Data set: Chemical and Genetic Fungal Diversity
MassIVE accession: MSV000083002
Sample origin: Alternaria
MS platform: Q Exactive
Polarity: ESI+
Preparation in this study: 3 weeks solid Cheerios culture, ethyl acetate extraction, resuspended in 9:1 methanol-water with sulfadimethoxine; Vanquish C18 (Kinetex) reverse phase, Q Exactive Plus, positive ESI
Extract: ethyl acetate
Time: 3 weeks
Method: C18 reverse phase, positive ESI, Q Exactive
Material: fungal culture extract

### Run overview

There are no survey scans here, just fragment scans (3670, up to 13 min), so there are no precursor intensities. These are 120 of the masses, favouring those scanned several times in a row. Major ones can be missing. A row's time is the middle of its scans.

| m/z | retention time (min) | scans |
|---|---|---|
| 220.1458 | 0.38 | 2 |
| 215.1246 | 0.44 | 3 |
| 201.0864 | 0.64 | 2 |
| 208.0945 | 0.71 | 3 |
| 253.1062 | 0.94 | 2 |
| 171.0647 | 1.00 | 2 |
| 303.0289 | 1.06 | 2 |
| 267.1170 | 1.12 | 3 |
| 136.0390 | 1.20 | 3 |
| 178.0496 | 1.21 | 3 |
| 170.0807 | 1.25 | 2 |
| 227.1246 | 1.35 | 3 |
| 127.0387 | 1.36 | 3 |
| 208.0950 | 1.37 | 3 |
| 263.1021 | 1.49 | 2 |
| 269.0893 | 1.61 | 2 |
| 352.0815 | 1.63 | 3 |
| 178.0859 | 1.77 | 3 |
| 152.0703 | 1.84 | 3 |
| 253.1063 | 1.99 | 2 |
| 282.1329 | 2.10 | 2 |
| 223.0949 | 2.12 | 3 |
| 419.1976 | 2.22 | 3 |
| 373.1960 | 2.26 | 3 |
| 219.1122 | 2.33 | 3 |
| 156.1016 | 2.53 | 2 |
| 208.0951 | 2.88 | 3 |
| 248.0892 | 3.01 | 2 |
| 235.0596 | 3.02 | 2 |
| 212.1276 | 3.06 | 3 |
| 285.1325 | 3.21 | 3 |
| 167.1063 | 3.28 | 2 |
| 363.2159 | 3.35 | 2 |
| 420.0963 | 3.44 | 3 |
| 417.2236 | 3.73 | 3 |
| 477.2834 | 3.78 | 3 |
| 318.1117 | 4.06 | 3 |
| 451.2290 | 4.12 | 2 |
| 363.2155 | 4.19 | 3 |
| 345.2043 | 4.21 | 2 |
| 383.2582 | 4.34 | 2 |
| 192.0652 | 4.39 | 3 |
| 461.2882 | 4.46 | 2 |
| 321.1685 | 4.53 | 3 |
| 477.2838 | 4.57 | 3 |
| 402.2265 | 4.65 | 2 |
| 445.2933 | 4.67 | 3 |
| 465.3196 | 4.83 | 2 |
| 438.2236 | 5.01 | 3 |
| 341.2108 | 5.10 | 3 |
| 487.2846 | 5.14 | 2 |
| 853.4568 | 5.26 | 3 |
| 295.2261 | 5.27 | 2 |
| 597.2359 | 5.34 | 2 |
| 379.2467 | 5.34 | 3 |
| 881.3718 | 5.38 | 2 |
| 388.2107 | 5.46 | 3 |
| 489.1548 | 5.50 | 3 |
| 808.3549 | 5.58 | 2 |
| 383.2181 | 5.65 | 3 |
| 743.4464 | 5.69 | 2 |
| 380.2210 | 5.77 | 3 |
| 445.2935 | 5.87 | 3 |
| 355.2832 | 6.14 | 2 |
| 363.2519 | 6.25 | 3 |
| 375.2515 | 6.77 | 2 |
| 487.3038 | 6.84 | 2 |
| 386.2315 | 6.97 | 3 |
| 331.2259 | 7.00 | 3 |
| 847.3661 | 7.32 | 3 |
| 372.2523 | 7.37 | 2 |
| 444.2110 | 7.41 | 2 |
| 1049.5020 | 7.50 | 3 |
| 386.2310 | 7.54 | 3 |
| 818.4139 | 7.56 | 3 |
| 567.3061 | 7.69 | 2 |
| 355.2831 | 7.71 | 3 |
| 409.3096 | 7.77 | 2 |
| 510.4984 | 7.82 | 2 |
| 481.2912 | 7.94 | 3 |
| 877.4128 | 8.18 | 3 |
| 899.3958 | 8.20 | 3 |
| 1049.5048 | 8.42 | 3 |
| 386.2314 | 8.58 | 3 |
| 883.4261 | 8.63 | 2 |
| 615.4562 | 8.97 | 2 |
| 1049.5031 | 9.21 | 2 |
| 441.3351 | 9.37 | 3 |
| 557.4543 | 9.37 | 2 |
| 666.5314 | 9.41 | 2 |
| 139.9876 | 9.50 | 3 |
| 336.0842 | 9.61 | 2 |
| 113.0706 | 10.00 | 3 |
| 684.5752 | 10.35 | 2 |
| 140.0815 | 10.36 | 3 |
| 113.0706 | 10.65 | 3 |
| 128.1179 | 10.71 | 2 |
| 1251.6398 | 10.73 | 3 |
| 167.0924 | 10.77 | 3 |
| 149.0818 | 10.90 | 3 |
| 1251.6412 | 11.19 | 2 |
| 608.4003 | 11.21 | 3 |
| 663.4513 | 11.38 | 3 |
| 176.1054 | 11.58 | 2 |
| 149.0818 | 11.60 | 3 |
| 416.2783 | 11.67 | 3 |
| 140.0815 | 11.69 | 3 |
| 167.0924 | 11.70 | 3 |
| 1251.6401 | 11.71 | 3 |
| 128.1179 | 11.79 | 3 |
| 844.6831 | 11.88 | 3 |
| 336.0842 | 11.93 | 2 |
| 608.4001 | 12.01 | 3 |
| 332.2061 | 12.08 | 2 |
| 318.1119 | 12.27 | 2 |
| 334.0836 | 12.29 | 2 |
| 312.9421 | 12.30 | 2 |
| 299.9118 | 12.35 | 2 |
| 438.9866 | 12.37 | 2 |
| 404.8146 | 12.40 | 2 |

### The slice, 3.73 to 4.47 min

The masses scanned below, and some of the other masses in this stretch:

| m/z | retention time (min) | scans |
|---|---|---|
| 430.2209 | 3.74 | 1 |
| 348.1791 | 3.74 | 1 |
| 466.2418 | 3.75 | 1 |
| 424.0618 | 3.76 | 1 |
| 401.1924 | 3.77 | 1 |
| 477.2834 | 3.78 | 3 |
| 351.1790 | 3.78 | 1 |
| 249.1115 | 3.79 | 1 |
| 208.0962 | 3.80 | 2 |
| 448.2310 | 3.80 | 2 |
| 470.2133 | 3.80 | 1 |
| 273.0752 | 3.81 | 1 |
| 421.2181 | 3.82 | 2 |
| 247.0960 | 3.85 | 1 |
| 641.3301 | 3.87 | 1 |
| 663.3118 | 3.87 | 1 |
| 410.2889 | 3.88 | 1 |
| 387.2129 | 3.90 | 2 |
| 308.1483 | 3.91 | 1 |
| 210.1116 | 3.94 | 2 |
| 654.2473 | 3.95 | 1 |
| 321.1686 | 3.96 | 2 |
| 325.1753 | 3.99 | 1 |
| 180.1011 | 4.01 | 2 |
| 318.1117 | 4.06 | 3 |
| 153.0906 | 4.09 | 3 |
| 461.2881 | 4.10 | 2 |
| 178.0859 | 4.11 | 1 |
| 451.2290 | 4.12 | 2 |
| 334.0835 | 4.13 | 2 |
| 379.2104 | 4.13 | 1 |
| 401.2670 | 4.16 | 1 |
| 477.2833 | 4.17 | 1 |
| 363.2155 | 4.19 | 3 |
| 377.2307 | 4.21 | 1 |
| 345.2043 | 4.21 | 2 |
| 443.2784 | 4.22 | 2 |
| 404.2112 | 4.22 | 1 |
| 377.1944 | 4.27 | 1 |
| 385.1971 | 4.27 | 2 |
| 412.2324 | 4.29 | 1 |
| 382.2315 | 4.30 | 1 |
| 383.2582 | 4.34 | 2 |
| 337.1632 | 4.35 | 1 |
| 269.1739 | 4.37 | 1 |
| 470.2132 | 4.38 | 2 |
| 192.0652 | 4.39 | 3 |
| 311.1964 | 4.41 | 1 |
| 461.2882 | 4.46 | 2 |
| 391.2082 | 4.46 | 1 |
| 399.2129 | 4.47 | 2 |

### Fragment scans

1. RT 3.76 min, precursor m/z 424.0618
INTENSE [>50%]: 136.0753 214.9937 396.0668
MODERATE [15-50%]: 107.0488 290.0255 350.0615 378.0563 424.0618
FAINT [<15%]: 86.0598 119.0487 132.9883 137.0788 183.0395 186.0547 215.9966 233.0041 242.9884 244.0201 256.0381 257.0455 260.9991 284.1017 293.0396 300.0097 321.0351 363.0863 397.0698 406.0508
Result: Ion C17H18N3O6S2+, likely [M+H]+ of C17H17N3O6S2; structure open.
Assigned peaks: m/z 424.0618 precursor | m/z 406.0508 C17H16N3O5S2+ (H2O lost) | m/z 396.0668 C16H18N3O5S2+ (CO lost) | m/z 378.0563 C16H16N3O4S2+ (CH2O2 lost) | m/z 350.0615 C15H16N3O3S2+ (C2H2O3 lost) | m/z 321.0351 C14H13N2O3S2+ | m/z 300.0097 C10H10N3O4S2+ | m/z 293.0396 C13H13N2O2S2+ | m/z 290.0255 C9H12N3O4S2+ | m/z 284.1017 C15H14N3O3+ | m/z 256.0381 C9H10N3O4S+ | m/z 183.0395 C7H7N2O4+ | m/z 136.0753 C8H10NO+ | m/z 107.0488 C7H7O+ | m/z 86.0598 C4H8NO+

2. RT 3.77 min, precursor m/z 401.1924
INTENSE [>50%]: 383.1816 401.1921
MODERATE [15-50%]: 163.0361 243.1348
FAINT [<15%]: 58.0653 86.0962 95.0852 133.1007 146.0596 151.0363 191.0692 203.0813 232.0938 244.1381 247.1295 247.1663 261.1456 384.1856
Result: Ion C21H30NaO6+, likely [M+Na]+ of C21H30O6; structure open.
Possible structures for C21H30O6 [M+Na]+ (probability): CC1CC(=O)C2=C(O1)OC1(C)CCC3(O)C(C)(C)C(O)CC(=O)C3(C)C1C2: 0.07 | C=CC1(C)C2CC3=C(OC(C)CC3=O)OC2(C)CCC1(O)C(C)(C)C(=O)O: 0.04 | CC1CC(=O)C2=C(O1)OC1(C)C(O)CC3C(C)(C)C(O)CC(=O)C3(C)C1C2: 0.03 | other: 0.86
Assigned peaks: m/z 401.1921 precursor | m/z 383.1816 C21H28NaO5+ (H2O lost) | m/z 261.1456 C14H22NaO3+ | m/z 247.1295 C13H20NaO3+ | m/z 243.1348 C14H20NaO2+ | m/z 163.0361 C7H8NaO3+

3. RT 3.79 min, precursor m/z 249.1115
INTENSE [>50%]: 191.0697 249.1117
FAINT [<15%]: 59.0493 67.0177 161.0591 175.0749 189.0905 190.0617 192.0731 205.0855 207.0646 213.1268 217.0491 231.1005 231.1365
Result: The ion is C14H17O4+.
Assigned peaks: m/z 249.1117 precursor | m/z 231.1005 C14H15O3+ (H2O lost) | m/z 205.0855 C12H13O3+ (C2H4O lost) | m/z 191.0697 C11H11O3+ (C3H6O lost) | m/z 189.0905 C12H13O2+ (C2H4O2 lost) | m/z 175.0749 C11H11O2+ (C3H6O2 lost) | m/z 161.0591 C10H9O2+ (C4H8O2 lost)

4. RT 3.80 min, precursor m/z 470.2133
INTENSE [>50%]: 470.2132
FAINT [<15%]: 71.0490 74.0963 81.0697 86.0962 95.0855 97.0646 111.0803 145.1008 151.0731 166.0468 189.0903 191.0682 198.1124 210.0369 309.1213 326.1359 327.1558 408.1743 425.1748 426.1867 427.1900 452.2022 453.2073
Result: Ion C24H33NNaO7+, likely [M+Na]+ of C24H33NO7; structure open.
Assigned peaks: m/z 470.2132 precursor | m/z 452.2022 C24H31NNaO6+ (H2O lost) | m/z 426.1867 C22H29NNaO6+ (C2H4O lost) | m/z 327.1558 C18H24NaO4+ | m/z 326.1359 C17H21NNaO4+ | m/z 210.0369 C7H9NNaO5+ | m/z 198.1124 C10H16NO3+ | m/z 191.0682 C9H12NaO3+ | m/z 189.0903 C12H13O2+ | m/z 166.0468 C6H9NNaO3+ | m/z 151.0731 C7H12NaO2+ | m/z 145.1008 C11H13+ | m/z 111.0803 C7H11O+ | m/z 97.0646 C6H9O+ | m/z 95.0855 C7H11+ | m/z 86.0962 C5H12N+ | m/z 81.0697 C6H9+ | m/z 74.0963 C4H12N+ | m/z 71.0490 C4H7O+

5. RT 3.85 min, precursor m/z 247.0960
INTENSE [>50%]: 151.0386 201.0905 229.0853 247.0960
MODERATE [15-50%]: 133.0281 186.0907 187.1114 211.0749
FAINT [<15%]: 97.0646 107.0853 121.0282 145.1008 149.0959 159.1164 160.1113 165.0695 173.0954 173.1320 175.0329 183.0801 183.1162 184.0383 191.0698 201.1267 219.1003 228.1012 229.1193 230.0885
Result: The ion is C14H15O4+.
Assigned peaks: m/z 247.0960 precursor | m/z 229.0853 C14H13O3+ (H2O lost) | m/z 219.1003 C13H15O3+ (CO lost) | m/z 211.0749 C14H11O2+ (2 H2O lost) | m/z 201.0905 C13H13O2+ (CH2O2 lost) | m/z 191.0698 C11H11O3+ (C3H4O lost) | m/z 183.0801 C13H11O+ (CH2O2 + H2O lost) | m/z 173.0954 C12H13O+ (C2H2O3 lost) | m/z 165.0695 C13H9+ | m/z 159.1164 C12H15+ (C2O4 lost) | m/z 151.0386 C8H7O3+ (C6H8O lost) | m/z 149.0959 C10H13O+ (C4H2O3 lost) | m/z 145.1008 C11H13+ | m/z 133.0281 C8H5O2+ | m/z 121.0282 C7H5O2+ | m/z 107.0853 C8H11+ | m/z 97.0646 C6H9O+

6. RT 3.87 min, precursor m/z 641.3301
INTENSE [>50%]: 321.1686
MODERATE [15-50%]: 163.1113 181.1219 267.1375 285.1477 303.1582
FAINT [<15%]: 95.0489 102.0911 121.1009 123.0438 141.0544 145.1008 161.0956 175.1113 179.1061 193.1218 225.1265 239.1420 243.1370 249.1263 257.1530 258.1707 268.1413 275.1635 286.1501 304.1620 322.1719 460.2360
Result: The ion is C36H49O10+.
Assigned peaks: m/z 321.1686 C18H25O5+ | m/z 303.1582 C18H23O4+ | m/z 285.1477 C18H21O3+ | m/z 267.1375 C18H19O2+ | m/z 257.1530 C17H21O2+ | m/z 249.1263 C18H17O+ | m/z 243.1370 C16H19O2+ | m/z 239.1420 C17H19O+ | m/z 181.1219 C11H17O2+ | m/z 175.1113 C12H15O+ | m/z 163.1113 C11H15O+ | m/z 161.0956 C11H13O+ | m/z 145.1008 C11H13+ | m/z 141.0544 C7H9O3+ | m/z 123.0438 C7H7O2+

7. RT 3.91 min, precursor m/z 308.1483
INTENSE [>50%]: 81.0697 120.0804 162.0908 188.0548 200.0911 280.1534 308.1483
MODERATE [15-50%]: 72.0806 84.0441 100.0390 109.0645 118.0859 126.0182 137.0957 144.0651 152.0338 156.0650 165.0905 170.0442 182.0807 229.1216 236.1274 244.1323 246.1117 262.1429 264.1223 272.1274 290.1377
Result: Ion C16H22NO5+, likely [M+H]+ of C16H21NO5; structure open.
Assigned peaks: m/z 308.1483 precursor | m/z 290.1377 C16H20NO4+ (H2O lost) | m/z 280.1534 C15H22NO4+ (CO lost) | m/z 272.1274 C16H18NO3+ (2 H2O lost) | m/z 264.1223 C14H18NO4+ (C2H4O lost) | m/z 262.1429 C15H20NO3+ (CH2O2 lost) | m/z 246.1117 C14H16NO3+ (C2H6O2 lost) | m/z 244.1323 C15H18NO2+ (CH2O2 + H2O lost) | m/z 236.1274 C13H18NO3+ (C3H4O2 lost) | m/z 229.1216 C15H17O2+ (CH5NO3 lost) | m/z 200.0911 C9H14NO4+ | m/z 188.0548 C7H10NO5+ | m/z 182.0807 C9H12NO3+ | m/z 170.0442 C7H8NO4+ | m/z 165.0905 C10H13O2+ | m/z 162.0908 C10H12NO+ | m/z 156.0650 C7H10NO3+ | m/z 152.0338 C7H6NO3+ | m/z 144.0651 C6H10NO3+ | m/z 137.0957 C9H13O+ | m/z 126.0182 C5H4NO3+ | m/z 120.0804 C8H10N+ | m/z 118.0859 C5H12NO2+ | m/z 109.0645 C7H9O+ | m/z 100.0390 C4H6NO2+ | m/z 84.0441 C4H6NO+ | m/z 81.0697 C6H9+ | m/z 72.0806 C4H10N+

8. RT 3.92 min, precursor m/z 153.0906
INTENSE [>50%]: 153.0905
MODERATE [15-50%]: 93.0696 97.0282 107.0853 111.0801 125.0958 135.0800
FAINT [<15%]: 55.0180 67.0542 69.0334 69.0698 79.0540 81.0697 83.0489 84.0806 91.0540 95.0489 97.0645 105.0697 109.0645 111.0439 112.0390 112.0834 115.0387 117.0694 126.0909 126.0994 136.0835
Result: The ion is C9H13O2+.
Assigned peaks: m/z 153.0905 precursor | m/z 135.0800 C9H11O+ (H2O lost) | m/z 125.0958 C8H13O+ (CO lost) | m/z 111.0801 C7H11O+ (C2H2O lost) | m/z 111.0439 C6H7O2+ (C3H6 lost) | m/z 109.0645 C7H9O+ (C2H4O lost) | m/z 107.0853 C8H11+ (CH2O2 lost) | m/z 97.0645 C6H9O+ (C3H4O lost) | m/z 97.0282 C5H5O2+ (C4H8 lost) | m/z 93.0696 C7H9+ (C2H4O2 lost) | m/z 91.0540 C7H7+ (C2H6O2 lost) | m/z 83.0489 C5H7O+ (C4H6O lost) | m/z 81.0697 C6H9+ (C3H4O2 lost) | m/z 79.0540 C6H7+ (C3H6O2 lost) | m/z 69.0698 C5H9+ (C4H4O2 lost) | m/z 69.0334 C4H5O+ (C5H8O lost) | m/z 55.0180 C3H3O+ (C6H10O lost)

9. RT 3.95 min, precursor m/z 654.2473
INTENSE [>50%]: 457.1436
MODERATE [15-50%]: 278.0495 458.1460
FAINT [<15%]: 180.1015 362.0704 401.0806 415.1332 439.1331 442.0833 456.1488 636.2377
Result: Ion C28H35F3N7O8+; neutral C28H34F3N7O8, RDBE 14; structure open.
Assigned peaks: m/z 636.2377 C28H33F3N7O7+ (H2O lost) | m/z 278.0495 C8H7F3N5O3+

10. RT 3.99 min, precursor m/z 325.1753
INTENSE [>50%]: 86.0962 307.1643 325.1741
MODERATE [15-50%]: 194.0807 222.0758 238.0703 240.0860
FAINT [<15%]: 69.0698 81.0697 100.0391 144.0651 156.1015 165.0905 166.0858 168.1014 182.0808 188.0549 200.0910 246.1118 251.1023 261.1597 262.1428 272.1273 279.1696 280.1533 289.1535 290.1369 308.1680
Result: Elutes with scan 7, and together they fit one molecule, C16H21NO5, as [M+H]+ there and [M+NH4]+ here. So this ion is probably C16H25N2O5+.
Assigned peaks: m/z 325.1741 precursor | m/z 307.1643 C16H23N2O4+ (H2O lost) | m/z 290.1369 C16H20NO4+ (H2O + NH3 lost) | m/z 289.1535 C16H21N2O3+ (2 H2O lost) | m/z 280.1533 C15H22NO4+ (CH3NO lost) | m/z 279.1696 C15H23N2O3+ (CH2O2 lost) | m/z 272.1273 C16H18NO3+ (2 H2O + NH3 lost) | m/z 262.1428 C15H20NO3+ (CH5NO2 lost) | m/z 261.1597 C15H21N2O2+ (CH2O2 + H2O lost) | m/z 251.1023 C12H15N2O4+ (C4H10O lost) | m/z 246.1118 C14H16NO3+ | m/z 240.0860 C11H14NO5+ (C5H11N lost) | m/z 238.0703 C11H12NO5+ (C5H13N lost) | m/z 222.0758 C11H12NO4+ | m/z 200.0910 C9H14NO4+ | m/z 194.0807 C10H12NO3+ | m/z 188.0549 C7H10NO5+ | m/z 182.0808 C9H12NO3+ | m/z 168.1014 C9H14NO2+ | m/z 166.0858 C9H12NO2+ | m/z 165.0905 C10H13O2+ | m/z 156.1015 C8H14NO2+ | m/z 144.0651 C6H10NO3+ | m/z 100.0391 C4H6NO2+ | m/z 86.0962 C5H12N+ | m/z 81.0697 C6H9+ | m/z 69.0698 C5H9+

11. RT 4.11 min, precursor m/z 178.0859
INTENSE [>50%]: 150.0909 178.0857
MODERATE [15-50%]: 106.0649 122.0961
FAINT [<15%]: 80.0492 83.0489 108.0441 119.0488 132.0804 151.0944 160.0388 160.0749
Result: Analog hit: 6-Amino-2H-chromen-2-one | Nc1ccc2oc(=O)ccc2c1 | [M+H]+ | delta +16.0313 | +CH4. Ion C10H12NO2+, neutral C10H11NO2. The formula is firmer than the structure.
Assigned peaks: m/z 178.0857 precursor | m/z 160.0749 C10H10NO+ (H2O lost) | m/z 150.0909 C9H12NO+ (CO lost) | m/z 132.0804 C9H10N+ (CH2O2 lost) | m/z 122.0961 C8H12N+ (C2O2 lost) | m/z 106.0649 C7H8N+ (C3H4O2 lost)

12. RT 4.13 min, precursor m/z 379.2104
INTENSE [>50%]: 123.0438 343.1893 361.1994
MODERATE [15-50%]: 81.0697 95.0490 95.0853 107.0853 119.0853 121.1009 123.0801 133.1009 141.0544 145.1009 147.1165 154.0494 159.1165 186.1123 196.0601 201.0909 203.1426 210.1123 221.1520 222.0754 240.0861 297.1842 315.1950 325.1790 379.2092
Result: Ion C21H31O6+, likely [M+H]+ of C21H30O6; structure open.
Assigned peaks: m/z 379.2092 precursor | m/z 361.1994 C21H29O5+ (H2O lost) | m/z 343.1893 C21H27O4+ (2 H2O lost) | m/z 325.1790 C21H25O3+ (3 H2O lost) | m/z 315.1950 C20H27O3+ (CH2O2 + H2O lost) | m/z 297.1842 C20H25O2+ | m/z 203.1426 C14H19O+ | m/z 201.0909 C13H13O2+ | m/z 159.1165 C12H15+ | m/z 147.1165 C11H15+ | m/z 145.1009 C11H13+ | m/z 141.0544 C7H9O3+ | m/z 133.1009 C10H13+ | m/z 123.0801 C8H11O+ | m/z 123.0438 C7H7O2+ | m/z 119.0853 C9H11+ | m/z 107.0853 C8H11+ | m/z 95.0853 C7H11+ | m/z 95.0490 C6H7O+ | m/z 81.0697 C6H9+

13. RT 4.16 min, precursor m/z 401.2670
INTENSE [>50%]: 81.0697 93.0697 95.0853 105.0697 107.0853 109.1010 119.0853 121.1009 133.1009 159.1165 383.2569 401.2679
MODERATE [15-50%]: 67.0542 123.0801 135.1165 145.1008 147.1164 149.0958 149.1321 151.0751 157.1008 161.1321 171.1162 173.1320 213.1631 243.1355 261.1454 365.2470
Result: Neutral losses: H2O to 383.2569, 2 H2O to 365.2470. Small ions: 173.1320 C13H17+, 171.1162 C13H15+, 161.1321 C12H17+, 159.1165 C12H15+, 157.1008 C12H13+, 151.0751 C9H11O2+, 149.1321 C11H17+, 149.0958 C10H13O+, 147.1164 C11H15+, 145.1008 C11H13+, 135.1165 C10H15+, 133.1009 C10H13+, 123.0801 C8H11O+, 119.0853 C9H11+, 109.1010 C8H13+, 107.0853 C8H11+, 105.0697 C8H9+, 95.0853 C7H11+, 93.0697 C7H9+, 81.0697 C6H9+, 67.0542 C5H7+.

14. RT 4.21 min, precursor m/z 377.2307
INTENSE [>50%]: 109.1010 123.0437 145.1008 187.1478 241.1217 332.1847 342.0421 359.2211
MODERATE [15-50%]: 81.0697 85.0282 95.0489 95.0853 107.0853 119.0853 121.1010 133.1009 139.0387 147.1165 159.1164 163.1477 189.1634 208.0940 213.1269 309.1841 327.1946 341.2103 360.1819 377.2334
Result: Ion C22H33O5+, likely [M+H]+ of C22H32O5; structure open.
Assigned peaks: m/z 377.2334 precursor | m/z 359.2211 C22H31O4+ (H2O lost) | m/z 341.2103 C22H29O3+ (2 H2O lost) | m/z 327.1946 C21H27O3+ | m/z 309.1841 C21H25O2+ | m/z 213.1269 C15H17O+ | m/z 189.1634 C14H21+ | m/z 187.1478 C14H19+ | m/z 163.1477 C12H19+ | m/z 159.1164 C12H15+ | m/z 147.1165 C11H15+ | m/z 145.1008 C11H13+ | m/z 139.0387 C7H7O3+ | m/z 133.1009 C10H13+ | m/z 123.0437 C7H7O2+ | m/z 119.0853 C9H11+ | m/z 109.1010 C8H13+ | m/z 107.0853 C8H11+ | m/z 95.0853 C7H11+ | m/z 95.0489 C6H7O+ | m/z 85.0282 C4H5O2+ | m/z 81.0697 C6H9+

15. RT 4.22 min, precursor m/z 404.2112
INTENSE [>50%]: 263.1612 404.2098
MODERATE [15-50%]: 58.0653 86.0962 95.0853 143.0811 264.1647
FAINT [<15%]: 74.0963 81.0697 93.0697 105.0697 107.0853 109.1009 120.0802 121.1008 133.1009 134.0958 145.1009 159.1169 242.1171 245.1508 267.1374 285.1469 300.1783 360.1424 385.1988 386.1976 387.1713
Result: Small ions: 159.1169 C12H15+, 145.1009 C11H13+, 143.0811 C6H11N2O2+, 134.0958 C9H12N+, 133.1009 C10H13+, 120.0802 C8H10N+, 109.1009 C8H13+, 107.0853 C8H11+, 105.0697 C8H9+, 95.0853 C7H11+, 93.0697 C7H9+, 86.0962 C5H12N+, 81.0697 C6H9+, 74.0963 C4H12N+, 58.0653 C3H8N+. Possible markers: 86.0962 (leucine or isoleucine immonium).

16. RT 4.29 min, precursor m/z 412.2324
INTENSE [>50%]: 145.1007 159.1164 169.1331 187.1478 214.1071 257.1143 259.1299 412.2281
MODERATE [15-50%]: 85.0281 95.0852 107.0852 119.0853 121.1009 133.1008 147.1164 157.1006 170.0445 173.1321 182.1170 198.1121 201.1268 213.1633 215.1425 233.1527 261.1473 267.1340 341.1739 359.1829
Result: Small ions: 173.1321 C13H17+, 170.0445 C7H8NO4+, 169.1331 C9H17N2O+, 159.1164 C12H15+, 157.1006 C12H13+, 147.1164 C11H15+, 145.1007 C11H13+, 133.1008 C10H13+, 119.0853 C9H11+, 107.0852 C8H11+, 95.0852 C7H11+, 85.0281 C4H5O2+.

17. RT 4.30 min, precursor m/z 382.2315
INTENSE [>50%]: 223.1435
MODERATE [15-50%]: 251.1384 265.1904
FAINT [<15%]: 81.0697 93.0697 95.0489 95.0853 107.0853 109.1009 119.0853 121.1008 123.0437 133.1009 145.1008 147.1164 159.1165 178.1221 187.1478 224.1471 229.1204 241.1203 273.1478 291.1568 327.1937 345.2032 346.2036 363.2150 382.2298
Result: Small ions: 159.1165 C12H15+, 147.1164 C11H15+, 145.1008 C11H13+, 133.1009 C10H13+, 123.0437 C7H7O2+, 119.0853 C9H11+, 109.1009 C8H13+, 107.0853 C8H11+, 95.0853 C7H11+, 81.0697 C6H9+.

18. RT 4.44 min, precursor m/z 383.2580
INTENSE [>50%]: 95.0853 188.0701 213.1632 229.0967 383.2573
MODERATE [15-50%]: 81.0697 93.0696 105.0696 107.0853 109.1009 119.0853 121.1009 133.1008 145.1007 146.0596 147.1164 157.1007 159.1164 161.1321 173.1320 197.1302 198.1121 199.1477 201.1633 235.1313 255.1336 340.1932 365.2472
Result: Neutral losses: H2O to 365.2472. Small ions: 173.1320 C13H17+, 161.1321 C12H17+, 159.1164 C12H15+, 157.1007 C12H13+, 147.1164 C11H15+, 145.1007 C11H13+, 133.1008 C10H13+, 119.0853 C9H11+, 109.1009 C8H13+, 107.0853 C8H11+, 105.0696 C8H9+, 95.0853 C7H11+, 93.0696 C7H9+, 81.0697 C6H9+.

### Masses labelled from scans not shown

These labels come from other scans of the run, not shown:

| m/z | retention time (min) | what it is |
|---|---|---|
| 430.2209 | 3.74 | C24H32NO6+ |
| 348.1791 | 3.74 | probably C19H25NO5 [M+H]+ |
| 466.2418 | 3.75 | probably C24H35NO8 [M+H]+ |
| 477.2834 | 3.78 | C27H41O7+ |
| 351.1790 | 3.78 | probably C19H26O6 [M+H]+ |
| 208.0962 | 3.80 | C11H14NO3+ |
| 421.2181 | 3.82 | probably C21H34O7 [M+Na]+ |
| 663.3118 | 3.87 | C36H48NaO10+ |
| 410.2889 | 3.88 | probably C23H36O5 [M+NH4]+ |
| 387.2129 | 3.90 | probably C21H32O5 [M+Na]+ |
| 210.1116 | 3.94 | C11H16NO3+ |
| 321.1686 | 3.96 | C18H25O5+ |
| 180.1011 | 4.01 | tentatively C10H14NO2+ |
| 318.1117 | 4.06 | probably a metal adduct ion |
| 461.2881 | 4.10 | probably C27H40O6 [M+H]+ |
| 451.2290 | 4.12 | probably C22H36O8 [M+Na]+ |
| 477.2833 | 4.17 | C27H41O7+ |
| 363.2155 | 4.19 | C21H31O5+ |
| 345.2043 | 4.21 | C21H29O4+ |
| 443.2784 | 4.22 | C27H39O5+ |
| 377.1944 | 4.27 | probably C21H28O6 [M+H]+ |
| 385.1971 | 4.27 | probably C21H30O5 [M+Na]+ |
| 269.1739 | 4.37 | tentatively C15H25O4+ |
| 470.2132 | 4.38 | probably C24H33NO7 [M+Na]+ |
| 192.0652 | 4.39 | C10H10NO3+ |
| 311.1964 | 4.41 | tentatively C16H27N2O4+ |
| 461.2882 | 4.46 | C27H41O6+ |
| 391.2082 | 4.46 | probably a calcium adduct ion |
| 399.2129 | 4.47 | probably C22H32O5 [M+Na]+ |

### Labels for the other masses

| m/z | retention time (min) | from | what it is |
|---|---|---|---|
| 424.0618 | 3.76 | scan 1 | probably C17H17N3O6S2 [M+H]+ |
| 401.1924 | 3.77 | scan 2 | probably C21H30O6 [M+Na]+ |
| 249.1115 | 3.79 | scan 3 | C14H17O4+ |
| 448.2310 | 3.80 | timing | probably [M+H]+ of the molecule that gives 470.2133 (C24H33NO7) |
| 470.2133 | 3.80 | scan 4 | probably C24H33NO7 [M+Na]+ |
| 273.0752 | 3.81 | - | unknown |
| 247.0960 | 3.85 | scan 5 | C14H15O4+ |
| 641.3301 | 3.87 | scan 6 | C36H49O10+ |
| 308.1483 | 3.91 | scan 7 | probably C16H21NO5 [M+H]+ |
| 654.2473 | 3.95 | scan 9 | C28H35F3N7O8+ |
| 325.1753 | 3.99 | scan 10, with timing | probably [M+NH4]+ of the molecule that gives 308.1483 (C16H21NO5) |
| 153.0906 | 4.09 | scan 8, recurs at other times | C9H13O2+ (perhaps background, or a peak's tail) |
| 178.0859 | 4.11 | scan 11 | probably C10H11NO2 [M+H]+ |
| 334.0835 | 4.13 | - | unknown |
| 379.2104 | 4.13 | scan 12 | probably C21H30O6 [M+H]+ |
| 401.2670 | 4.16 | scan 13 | unknown |
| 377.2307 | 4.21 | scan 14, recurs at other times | probably C22H32O5 [M+H]+ (perhaps background, or a peak's tail) |
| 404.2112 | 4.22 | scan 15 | unknown |
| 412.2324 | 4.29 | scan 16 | unknown |
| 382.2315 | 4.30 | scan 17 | unknown |
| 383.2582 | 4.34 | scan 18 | unknown |
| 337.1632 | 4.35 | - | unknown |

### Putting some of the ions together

- At 3.80 min, 2 masses probably come from one molecule, C24H33NO7: 470.2133 [M+Na]+ and 448.2310 [M+H]+.
- At 3.91 min, 2 masses probably come from one molecule, C16H21NO5: 308.1483 [M+H]+ and 325.1753 [M+NH4]+.